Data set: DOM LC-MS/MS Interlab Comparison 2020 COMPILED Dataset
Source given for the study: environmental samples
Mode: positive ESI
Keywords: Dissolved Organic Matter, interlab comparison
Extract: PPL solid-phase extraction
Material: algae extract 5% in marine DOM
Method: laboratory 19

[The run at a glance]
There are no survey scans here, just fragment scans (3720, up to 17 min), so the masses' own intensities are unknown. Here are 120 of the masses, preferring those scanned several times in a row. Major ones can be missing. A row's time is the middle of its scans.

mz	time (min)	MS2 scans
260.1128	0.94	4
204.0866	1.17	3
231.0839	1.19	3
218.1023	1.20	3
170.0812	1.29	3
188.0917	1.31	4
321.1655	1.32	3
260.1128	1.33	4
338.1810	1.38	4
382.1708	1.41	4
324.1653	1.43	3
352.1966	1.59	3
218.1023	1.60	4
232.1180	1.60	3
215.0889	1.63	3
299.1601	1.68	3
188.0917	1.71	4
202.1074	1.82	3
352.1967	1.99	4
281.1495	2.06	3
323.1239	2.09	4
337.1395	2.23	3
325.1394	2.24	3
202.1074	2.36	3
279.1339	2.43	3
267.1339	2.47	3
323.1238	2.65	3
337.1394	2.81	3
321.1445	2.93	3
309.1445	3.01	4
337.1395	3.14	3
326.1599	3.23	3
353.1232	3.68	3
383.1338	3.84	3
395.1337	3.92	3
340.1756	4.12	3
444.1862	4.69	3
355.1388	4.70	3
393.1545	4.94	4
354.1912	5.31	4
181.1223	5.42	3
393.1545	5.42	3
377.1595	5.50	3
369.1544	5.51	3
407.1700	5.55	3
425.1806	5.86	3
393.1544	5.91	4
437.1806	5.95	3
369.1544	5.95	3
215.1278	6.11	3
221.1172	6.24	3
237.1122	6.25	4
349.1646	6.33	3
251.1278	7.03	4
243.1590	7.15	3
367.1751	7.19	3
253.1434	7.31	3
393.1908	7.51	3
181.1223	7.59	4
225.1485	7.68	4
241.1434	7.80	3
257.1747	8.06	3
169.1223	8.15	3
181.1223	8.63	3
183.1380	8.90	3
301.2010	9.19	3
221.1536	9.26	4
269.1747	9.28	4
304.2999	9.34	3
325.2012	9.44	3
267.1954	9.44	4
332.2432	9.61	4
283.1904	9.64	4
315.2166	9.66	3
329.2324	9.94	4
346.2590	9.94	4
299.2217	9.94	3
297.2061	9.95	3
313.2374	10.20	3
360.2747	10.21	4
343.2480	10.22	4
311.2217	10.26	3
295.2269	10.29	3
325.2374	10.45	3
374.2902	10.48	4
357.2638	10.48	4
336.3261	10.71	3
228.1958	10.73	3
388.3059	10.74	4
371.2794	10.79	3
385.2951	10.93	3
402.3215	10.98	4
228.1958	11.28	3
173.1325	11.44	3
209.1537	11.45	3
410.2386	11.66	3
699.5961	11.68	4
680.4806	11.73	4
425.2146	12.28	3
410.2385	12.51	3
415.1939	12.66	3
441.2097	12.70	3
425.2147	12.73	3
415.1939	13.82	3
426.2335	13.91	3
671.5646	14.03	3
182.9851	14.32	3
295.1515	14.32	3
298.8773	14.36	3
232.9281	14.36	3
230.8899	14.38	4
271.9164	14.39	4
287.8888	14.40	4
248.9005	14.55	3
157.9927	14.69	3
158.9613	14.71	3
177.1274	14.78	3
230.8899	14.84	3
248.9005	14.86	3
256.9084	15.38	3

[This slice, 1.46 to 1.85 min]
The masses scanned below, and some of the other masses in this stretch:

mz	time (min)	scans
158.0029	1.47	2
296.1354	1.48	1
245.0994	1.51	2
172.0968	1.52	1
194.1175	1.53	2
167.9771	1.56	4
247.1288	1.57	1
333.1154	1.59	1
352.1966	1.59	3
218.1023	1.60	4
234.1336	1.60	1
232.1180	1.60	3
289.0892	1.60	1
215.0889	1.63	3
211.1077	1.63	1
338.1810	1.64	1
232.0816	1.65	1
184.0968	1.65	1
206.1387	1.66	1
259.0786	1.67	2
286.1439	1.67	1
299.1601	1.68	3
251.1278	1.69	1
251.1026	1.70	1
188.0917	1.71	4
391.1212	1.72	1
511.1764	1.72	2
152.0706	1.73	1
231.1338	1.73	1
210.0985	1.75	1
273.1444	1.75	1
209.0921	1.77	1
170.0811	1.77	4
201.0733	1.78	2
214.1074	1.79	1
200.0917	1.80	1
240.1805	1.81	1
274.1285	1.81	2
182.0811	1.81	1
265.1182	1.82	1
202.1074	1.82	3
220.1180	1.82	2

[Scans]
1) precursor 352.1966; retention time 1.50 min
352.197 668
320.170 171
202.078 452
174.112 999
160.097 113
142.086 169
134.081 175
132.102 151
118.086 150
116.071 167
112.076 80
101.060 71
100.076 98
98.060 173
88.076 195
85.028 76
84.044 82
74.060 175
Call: Ion C15H30NO8+, likely [M+H]+ of C15H29NO8; structure open. Likely class: Organooxygen compounds.
Peak formulas, by exact mass: m/z 74.060 C3H8NO+; m/z 84.044 C4H6NO+; m/z 85.028 C4H5O2+; m/z 88.076 C4H10NO+; m/z 98.060 C5H8NO+; m/z 100.076 C5H10NO+; m/z 101.060 C5H9O2+; m/z 112.076 C6H10NO+; m/z 116.071 C5H10NO2+; m/z 118.086 C5H12NO2+; m/z 132.102 C6H14NO2+; m/z 134.081 C5H12NO3+; m/z 142.086 C7H12NO2+; m/z 160.097 C7H14NO3+; m/z 174.112 C8H16NO3+; m/z 320.170 C14H26NO7+; m/z 352.197 C15H30NO8+ precursor

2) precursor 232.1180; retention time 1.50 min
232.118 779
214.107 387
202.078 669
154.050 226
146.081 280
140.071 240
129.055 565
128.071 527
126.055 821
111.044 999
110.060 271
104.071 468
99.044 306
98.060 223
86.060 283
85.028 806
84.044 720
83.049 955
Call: The ion is C10H18NO5+.
Peak formulas, by exact mass: m/z 83.049 C5H7O+; m/z 84.044 C4H6NO+; m/z 85.028 C4H5O2+; m/z 86.060 C4H8NO+; m/z 98.060 C5H8NO+; m/z 99.044 C5H7O2+; m/z 104.071 C4H10NO2+; m/z 110.060 C6H8NO+; m/z 111.044 C6H7O2+; m/z 126.055 C6H8NO2+; m/z 128.071 C6H10NO2+; m/z 129.055 C6H9O3+; m/z 140.071 C7H10NO2+; m/z 146.081 C6H12NO3+; m/z 154.050 C7H8NO3+; m/z 214.107 C10H16NO4+; m/z 232.118 C10H18NO5+ precursor

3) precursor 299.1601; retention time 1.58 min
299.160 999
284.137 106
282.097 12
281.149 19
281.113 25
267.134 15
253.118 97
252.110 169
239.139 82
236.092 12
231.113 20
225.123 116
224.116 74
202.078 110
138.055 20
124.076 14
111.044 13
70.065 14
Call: Ion C14H23N2O5+, likely [M+H]+ of C14H22N2O5; structure open.
Peak formulas, by exact mass: m/z 70.065 C4H8N+; m/z 111.044 C6H7O2+; m/z 124.076 C7H10NO+; m/z 138.055 C7H8NO2+; m/z 224.116 C11H16N2O3+•; m/z 225.123 C11H17N2O3+; m/z 231.113 C13H15N2O2+; m/z 236.092 C12H14NO4+; m/z 239.139 C12H19N2O3+; m/z 252.110 C12H16N2O4+•; m/z 253.118 C12H17N2O4+; m/z 267.134 C13H19N2O4+; m/z 281.149 C14H21N2O4+; m/z 284.137 C13H20N2O5+•; m/z 299.160 C14H23N2O5+ precursor

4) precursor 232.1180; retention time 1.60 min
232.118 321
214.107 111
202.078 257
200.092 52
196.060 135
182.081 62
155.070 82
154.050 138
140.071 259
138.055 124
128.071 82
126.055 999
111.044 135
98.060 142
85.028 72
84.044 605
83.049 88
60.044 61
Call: The ion is C10H18NO5+.
Peak formulas, by exact mass: m/z 60.044 C2H6NO+; m/z 83.049 C5H7O+; m/z 84.044 C4H6NO+; m/z 85.028 C4H5O2+; m/z 98.060 C5H8NO+; m/z 111.044 C6H7O2+; m/z 126.055 C6H8NO2+; m/z 128.071 C6H10NO2+; m/z 138.055 C7H8NO2+; m/z 140.071 C7H10NO2+; m/z 154.050 C7H8NO3+; m/z 155.070 C8H11O3+; m/z 182.081 C9H12NO3+; m/z 200.092 C9H14NO4+; m/z 214.107 C10H16NO4+; m/z 232.118 C10H18NO5+ precursor

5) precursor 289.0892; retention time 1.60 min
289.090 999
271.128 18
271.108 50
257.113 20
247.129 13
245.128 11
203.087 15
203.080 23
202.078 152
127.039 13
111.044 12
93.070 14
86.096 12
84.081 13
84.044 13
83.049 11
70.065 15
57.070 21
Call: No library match. No formula scored well. Small ions: 127.039 C6H7O3+, 111.044 C6H7O2+, 93.070 C7H9+, 86.096 C5H12N+, 84.081 C5H10N+, 84.044 C4H6NO+, 83.049 C5H7O+, 70.065 C4H8N+, 57.070 C4H9+.

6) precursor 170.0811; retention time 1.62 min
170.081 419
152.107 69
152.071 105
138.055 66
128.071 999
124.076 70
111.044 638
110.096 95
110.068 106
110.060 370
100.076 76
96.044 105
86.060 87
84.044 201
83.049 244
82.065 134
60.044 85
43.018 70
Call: The ion is C8H12NO3+.
Peak formulas, by exact mass: m/z 43.018 C2H3O+; m/z 60.044 C2H6NO+; m/z 82.065 C5H8N+; m/z 83.049 C5H7O+; m/z 84.044 C4H6NO+; m/z 86.060 C4H8NO+; m/z 96.044 C5H6NO+; m/z 100.076 C5H10NO+; m/z 110.060 C6H8NO+; m/z 111.044 C6H7O2+; m/z 124.076 C7H10NO+; m/z 128.071 C6H10NO2+; m/z 138.055 C7H8NO2+; m/z 152.071 C8H10NO2+; m/z 170.081 C8H12NO3+ precursor

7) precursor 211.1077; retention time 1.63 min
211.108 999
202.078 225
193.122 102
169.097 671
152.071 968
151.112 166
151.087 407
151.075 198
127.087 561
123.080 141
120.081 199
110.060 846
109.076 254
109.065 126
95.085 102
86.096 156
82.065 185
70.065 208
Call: The ion is C10H15N2O3+.
Peak formulas, by exact mass: m/z 70.065 C4H8N+; m/z 82.065 C5H8N+; m/z 86.096 C5H12N+; m/z 95.085 C7H11+; m/z 109.065 C7H9O+; m/z 109.076 C6H9N2+; m/z 110.060 C6H8NO+; m/z 120.081 C8H10N+; m/z 127.087 C6H11N2O+; m/z 151.075 C9H11O2+; m/z 151.087 C8H11N2O+; m/z 152.071 C8H10NO2+; m/z 169.097 C8H13N2O2+; m/z 211.108 C10H15N2O3+ precursor

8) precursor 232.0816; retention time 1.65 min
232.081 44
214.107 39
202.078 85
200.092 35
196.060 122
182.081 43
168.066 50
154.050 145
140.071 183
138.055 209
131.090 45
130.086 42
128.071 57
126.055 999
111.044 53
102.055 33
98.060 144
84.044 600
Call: The ion is C9H14NO6+.
Peak formulas, by exact mass: m/z 84.044 C4H6NO+; m/z 98.060 C5H8NO+; m/z 111.044 C6H7O2+; m/z 126.055 C6H8NO2+; m/z 128.071 C6H10NO2+; m/z 130.086 C6H12NO2+; m/z 138.055 C7H8NO2+; m/z 140.071 C7H10NO2+; m/z 154.050 C7H8NO3+; m/z 168.066 C8H10NO3+; m/z 196.060 C9H10NO4+; m/z 232.081 C9H14NO6+ precursor

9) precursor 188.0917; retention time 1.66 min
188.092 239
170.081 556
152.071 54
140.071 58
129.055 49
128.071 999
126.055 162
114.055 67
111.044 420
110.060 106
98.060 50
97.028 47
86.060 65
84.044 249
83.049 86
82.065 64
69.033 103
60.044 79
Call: The ion is C8H14NO4+. Likely class: Organooxygen compounds.
Peak formulas, by exact mass: m/z 60.044 C2H6NO+; m/z 69.033 C4H5O+; m/z 82.065 C5H8N+; m/z 83.049 C5H7O+; m/z 84.044 C4H6NO+; m/z 86.060 C4H8NO+; m/z 97.028 C5H5O2+; m/z 98.060 C5H8NO+; m/z 110.060 C6H8NO+; m/z 111.044 C6H7O2+; m/z 114.055 C5H8NO2+; m/z 126.055 C6H8NO2+; m/z 128.071 C6H10NO2+; m/z 129.055 C6H9O3+; m/z 140.071 C7H10NO2+; m/z 152.071 C8H10NO2+; m/z 170.081 C8H12NO3+; m/z 188.092 C8H14NO4+ precursor

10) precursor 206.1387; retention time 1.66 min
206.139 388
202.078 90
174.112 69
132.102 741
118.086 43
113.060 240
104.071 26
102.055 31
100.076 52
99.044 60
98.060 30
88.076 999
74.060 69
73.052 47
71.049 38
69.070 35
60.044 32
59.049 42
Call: The ion is C9H20NO4+.
Peak formulas, by exact mass: m/z 59.049 C3H7O+; m/z 74.060 C3H8NO+; m/z 88.076 C4H10NO+; m/z 99.044 C5H7O2+; m/z 100.076 C5H10NO+; m/z 113.060 C6H9O2+; m/z 118.086 C5H12NO2+; m/z 132.102 C6H14NO2+; m/z 174.112 C8H16NO3+; m/z 206.139 C9H20NO4+ precursor

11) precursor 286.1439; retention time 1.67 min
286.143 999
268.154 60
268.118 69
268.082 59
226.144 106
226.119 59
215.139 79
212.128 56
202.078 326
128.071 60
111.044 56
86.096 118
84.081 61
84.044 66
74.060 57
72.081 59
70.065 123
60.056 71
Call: Ion C17H20NO3+, likely [M+H]+ of C17H19NO3; structure open.
Peak formulas, by exact mass: m/z 70.065 C4H8N+; m/z 72.081 C4H10N+; m/z 74.060 C3H8NO+; m/z 84.044 C4H6NO+; m/z 84.081 C5H10N+; m/z 86.096 C5H12N+; m/z 111.044 C6H7O2+; m/z 128.071 C6H10NO2+; m/z 286.143 C17H20NO3+ precursor

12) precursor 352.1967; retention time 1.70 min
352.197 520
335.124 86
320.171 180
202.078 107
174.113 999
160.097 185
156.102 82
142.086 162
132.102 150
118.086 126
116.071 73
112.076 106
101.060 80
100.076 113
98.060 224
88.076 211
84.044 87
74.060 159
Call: Ion C15H30NO8+, likely [M+H]+ of C15H29NO8; structure open. Likely class: Organooxygen compounds.
Peak formulas, by exact mass: m/z 74.060 C3H8NO+; m/z 84.044 C4H6NO+; m/z 88.076 C4H10NO+; m/z 98.060 C5H8NO+; m/z 100.076 C5H10NO+; m/z 101.060 C5H9O2+; m/z 112.076 C6H10NO+; m/z 116.071 C5H10NO2+; m/z 118.086 C5H12NO2+; m/z 132.102 C6H14NO2+; m/z 142.086 C7H12NO2+; m/z 156.102 C8H14NO2+; m/z 160.097 C7H14NO3+; m/z 174.113 C8H16NO3+; m/z 320.171 C14H26NO7+; m/z 352.197 C15H30NO8+ precursor

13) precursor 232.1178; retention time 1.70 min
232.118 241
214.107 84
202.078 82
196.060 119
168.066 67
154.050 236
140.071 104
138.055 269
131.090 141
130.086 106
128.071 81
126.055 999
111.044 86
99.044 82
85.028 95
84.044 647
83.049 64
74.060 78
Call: The ion is C10H18NO5+.
Peak formulas, by exact mass: m/z 74.060 C3H8NO+; m/z 83.049 C5H7O+; m/z 84.044 C4H6NO+; m/z 85.028 C4H5O2+; m/z 99.044 C5H7O2+; m/z 111.044 C6H7O2+; m/z 126.055 C6H8NO2+; m/z 128.071 C6H10NO2+; m/z 130.086 C6H12NO2+; m/z 138.055 C7H8NO2+; m/z 140.071 C7H10NO2+; m/z 154.050 C7H8NO3+; m/z 168.066 C8H10NO3+; m/z 214.107 C10H16NO4+; m/z 232.118 C10H18NO5+ precursor

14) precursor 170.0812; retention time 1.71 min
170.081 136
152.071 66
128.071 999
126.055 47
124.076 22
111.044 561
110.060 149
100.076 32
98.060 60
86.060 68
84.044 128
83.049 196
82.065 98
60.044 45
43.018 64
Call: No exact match. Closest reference: 2-Acetamidophenol, CC(=O)Nc1ccccc1O ([M+H]+ 152.0706), shifted by +18.0106 (+H2O). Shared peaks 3, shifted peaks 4. That gives C8H12NO3+. Likely change: water added: a hydrated form, or a less dehydrated ion of the same compound. The formula is firmer than the structure.
Peak formulas, by exact mass: m/z 82.065 C5H8N+; m/z 83.049 C5H7O+; m/z 98.060 C5H8NO+; m/z 100.076 C5H10NO+; m/z 110.060 C6H8NO+; m/z 111.044 C6H7O2+; m/z 128.071 C6H10NO2+; m/z 152.071 C8H10NO2+; m/z 170.081 C8H12NO3+ precursor

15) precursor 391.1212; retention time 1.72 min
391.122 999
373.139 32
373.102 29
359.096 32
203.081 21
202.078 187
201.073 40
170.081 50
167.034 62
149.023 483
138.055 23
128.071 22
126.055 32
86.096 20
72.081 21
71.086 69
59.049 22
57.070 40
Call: Ion C14H24NaO11+, likely [M+Na]+ of C14H24O11; structure open. Likely class: Organooxygen compounds. Another ion of the same compound would help confirm this.
Peak formulas, by exact mass: m/z 57.070 C4H9+; m/z 59.049 C3H7O+; m/z 71.086 C5H11+; m/z 149.023 C8H5O3+; m/z 167.034 C8H7O4+; m/z 201.073 C7H14NaO5+; m/z 359.096 C13H20NaO10+; m/z 391.122 C14H24NaO11+ precursor

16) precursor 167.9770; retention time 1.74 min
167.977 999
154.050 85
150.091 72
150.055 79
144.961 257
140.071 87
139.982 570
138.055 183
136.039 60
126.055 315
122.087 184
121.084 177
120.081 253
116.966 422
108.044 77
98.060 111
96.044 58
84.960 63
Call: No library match. No formula scored well. Neutral losses: CO to 139.982.

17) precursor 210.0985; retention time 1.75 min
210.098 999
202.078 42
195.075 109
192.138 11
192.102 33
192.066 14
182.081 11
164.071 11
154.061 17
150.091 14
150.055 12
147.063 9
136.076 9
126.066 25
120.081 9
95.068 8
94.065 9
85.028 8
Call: Ion C8H12N5O2+, likely [M+H]+ of C8H11N5O2; structure open.
Peak formulas, by exact mass: m/z 85.028 C4H5O2+; m/z 94.065 C6H8N+; m/z 126.066 C5H8N3O+; m/z 154.061 C6H8N3O2+; m/z 195.075 C7H9N5O2+•; m/z 210.098 C8H12N5O2+ precursor

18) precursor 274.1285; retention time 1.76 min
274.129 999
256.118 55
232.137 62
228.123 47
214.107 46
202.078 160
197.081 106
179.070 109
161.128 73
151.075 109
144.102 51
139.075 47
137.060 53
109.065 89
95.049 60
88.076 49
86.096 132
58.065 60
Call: Best ion formula, uncertain: C12H20NO6+.
Peak formulas, by exact mass: m/z 58.065 C3H8N+; m/z 86.096 C5H12N+; m/z 88.076 C4H10NO+; m/z 95.049 C6H7O+; m/z 109.065 C7H9O+; m/z 137.060 C8H9O2+; m/z 139.075 C8H11O2+; m/z 144.102 C7H14NO2+; m/z 151.075 C9H11O2+; m/z 179.070 C10H11O3+; m/z 197.081 C10H13O4+; m/z 214.107 C10H16NO4+; m/z 228.123 C11H18NO4+; m/z 256.118 C12H18NO5+; m/z 274.129 C12H20NO6+ precursor

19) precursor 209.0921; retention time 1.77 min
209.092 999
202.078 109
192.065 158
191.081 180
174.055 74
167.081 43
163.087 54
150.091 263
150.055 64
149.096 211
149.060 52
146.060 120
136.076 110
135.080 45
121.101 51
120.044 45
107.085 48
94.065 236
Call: [M+H]+ of C10H12N2O3; a weak lead is Kynurenine, Nc1ccccc1C(=O)CC(N)C(=O)O or something close to it.
Peak formulas, by exact mass: m/z 94.065 C6H8N+; m/z 107.085 C8H11+; m/z 120.044 C7H6NO+; m/z 135.080 C9H11O+; m/z 136.076 C8H10NO+; m/z 146.060 C9H8NO+; m/z 149.060 C9H9O2+; m/z 150.055 C8H8NO2+; m/z 150.091 C9H12NO+; m/z 163.087 C9H11N2O+; m/z 167.081 C8H11N2O2+; m/z 174.055 C10H8NO2+; m/z 191.081 C10H11N2O2+; m/z 192.065 C10H10NO3+; m/z 209.092 C10H13N2O3+ precursor
Candidates for C10H12N2O3 [M+H]+, with the chance of each: Kynurenine, Nc1ccccc1C(=O)CC(N)C(=O)O, p=0.31; other, p=0.69

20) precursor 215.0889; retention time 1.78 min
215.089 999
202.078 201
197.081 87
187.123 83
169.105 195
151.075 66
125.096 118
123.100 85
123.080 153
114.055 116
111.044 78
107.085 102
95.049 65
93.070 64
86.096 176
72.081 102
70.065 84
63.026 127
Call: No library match. No formula scored well. Small ions: 72.081 C4H10N+, 70.065 C4H8N+.

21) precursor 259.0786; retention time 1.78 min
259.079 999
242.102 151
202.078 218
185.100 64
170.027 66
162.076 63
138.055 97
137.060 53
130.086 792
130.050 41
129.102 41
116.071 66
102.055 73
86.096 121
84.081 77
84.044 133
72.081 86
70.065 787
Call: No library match. No formula scored well. Small ions: 138.055 C7H8NO2+, 130.050 C5H8NO3+, 116.071 C5H10NO2+, 102.055 C4H8NO2+, 84.081 C5H10N+, 84.044 C4H6NO+, 72.081 C4H10N+, 70.065 C4H8N+.

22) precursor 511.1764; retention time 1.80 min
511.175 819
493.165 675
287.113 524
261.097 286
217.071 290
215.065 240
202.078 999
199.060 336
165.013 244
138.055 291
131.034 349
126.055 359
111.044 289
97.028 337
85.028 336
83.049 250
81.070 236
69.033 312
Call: Formula C19H21F3N10O4 ([M+H]+), rings plus double bonds: 13. No structure assigned.
Peak formulas, by exact mass: m/z 69.033 C4H5O+; m/z 81.070 C6H9+; m/z 83.049 C5H7O+; m/z 85.028 C4H5O2+; m/z 97.028 C5H5O2+; m/z 111.044 C6H7O2+; m/z 126.055 C6H8NO2+; m/z 131.034 C5H7O4+; m/z 138.055 C7H8NO2+; m/z 493.165 C19H20F3N10O3+; m/z 511.175 C19H22F3N10O4+ precursor

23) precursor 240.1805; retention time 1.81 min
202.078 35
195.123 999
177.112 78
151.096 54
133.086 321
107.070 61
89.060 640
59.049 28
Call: [M+NH4]+ of C10H22O5, probably 3,6,9,12-Tetraoxatetradecan-1-ol, CCOCCOCCOCCOCCO. Likely class: Organooxygen compounds.
Peak formulas, by exact mass: m/z 89.060 C4H9O2+; m/z 107.070 C4H11O3+ from *OCCOCCO; m/z 151.096 C6H15O4+ from *OCCOCCOCCO; m/z 177.112 C8H17O4+; m/z 195.123 C8H19O5+
Candidates for C10H22O5 [M+NH4]+, with the chance of each: 3,6,9,12-Tetraoxatetradecan-1-ol, CCOCCOCCOCCOCCO, p=0.73; other, p=0.27

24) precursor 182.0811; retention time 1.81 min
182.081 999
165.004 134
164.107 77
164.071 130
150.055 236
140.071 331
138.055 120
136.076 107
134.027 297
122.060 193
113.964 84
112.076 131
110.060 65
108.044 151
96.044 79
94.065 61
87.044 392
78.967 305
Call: The ion is C9H12NO3+.
Peak formulas, by exact mass: m/z 87.044 C4H7O2+; m/z 94.065 C6H8N+; m/z 96.044 C5H6NO+; m/z 108.044 C6H6NO+; m/z 110.060 C6H8NO+; m/z 112.076 C6H10NO+; m/z 122.060 C7H8NO+; m/z 136.076 C8H10NO+; m/z 138.055 C7H8NO2+; m/z 140.071 C7H10NO2+; m/z 150.055 C8H8NO2+; m/z 164.071 C9H10NO2+; m/z 182.081 C9H12NO3+ precursor

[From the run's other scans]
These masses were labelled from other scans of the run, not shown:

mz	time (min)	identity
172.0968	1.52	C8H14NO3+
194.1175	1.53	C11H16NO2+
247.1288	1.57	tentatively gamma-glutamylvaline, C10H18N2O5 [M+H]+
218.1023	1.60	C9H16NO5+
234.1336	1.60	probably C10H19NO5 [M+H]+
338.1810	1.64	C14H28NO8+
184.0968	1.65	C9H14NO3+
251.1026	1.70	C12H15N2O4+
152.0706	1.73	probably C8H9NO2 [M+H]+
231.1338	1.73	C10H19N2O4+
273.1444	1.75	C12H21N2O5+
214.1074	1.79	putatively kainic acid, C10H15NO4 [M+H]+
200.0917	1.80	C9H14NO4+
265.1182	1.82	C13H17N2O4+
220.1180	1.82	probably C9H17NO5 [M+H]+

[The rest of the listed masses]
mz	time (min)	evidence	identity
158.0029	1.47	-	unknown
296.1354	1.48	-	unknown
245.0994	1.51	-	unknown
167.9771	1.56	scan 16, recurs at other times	unknown (perhaps background, or a peak's tail)
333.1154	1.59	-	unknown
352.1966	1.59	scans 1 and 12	probably C15H29NO8 [M+H]+
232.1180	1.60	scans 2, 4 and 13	C10H18NO5+
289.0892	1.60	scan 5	unknown
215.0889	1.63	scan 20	unknown
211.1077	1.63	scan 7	C10H15N2O3+
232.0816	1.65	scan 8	C9H14NO6+
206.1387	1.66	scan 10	C9H20NO4+
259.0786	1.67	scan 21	unknown
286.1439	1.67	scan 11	probably C17H19NO3 [M+H]+
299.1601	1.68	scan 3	probably C14H22N2O5 [M+H]+
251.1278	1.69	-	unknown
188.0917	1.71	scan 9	C8H14NO4+
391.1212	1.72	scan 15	probably C14H24O11 [M+Na]+
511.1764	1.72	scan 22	probably C19H21F3N10O4 [M+H]+
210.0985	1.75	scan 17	probably C8H11N5O2 [M+H]+
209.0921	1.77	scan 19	tentatively Kynurenine or an isomer, C10H12N2O3 [M+H]+
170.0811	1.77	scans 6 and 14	C8H12NO3+
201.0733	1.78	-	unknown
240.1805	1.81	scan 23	likely 3,6,9,12-Tetraoxatetradecan-1-ol, C10H22O5 [M+NH4]+, usually a lab contaminant
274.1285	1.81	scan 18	tentatively C12H20NO6+
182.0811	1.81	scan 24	C9H12NO3+
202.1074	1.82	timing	probably [M+H-H2O]+ of the molecule that gives 220.1180 (C9H17NO5)

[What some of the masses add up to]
- At 1.82 min, 2 masses probably come from one molecule, C9H17NO5: 220.1180 [M+H]+ and 202.1074 [M+H-H2O]+.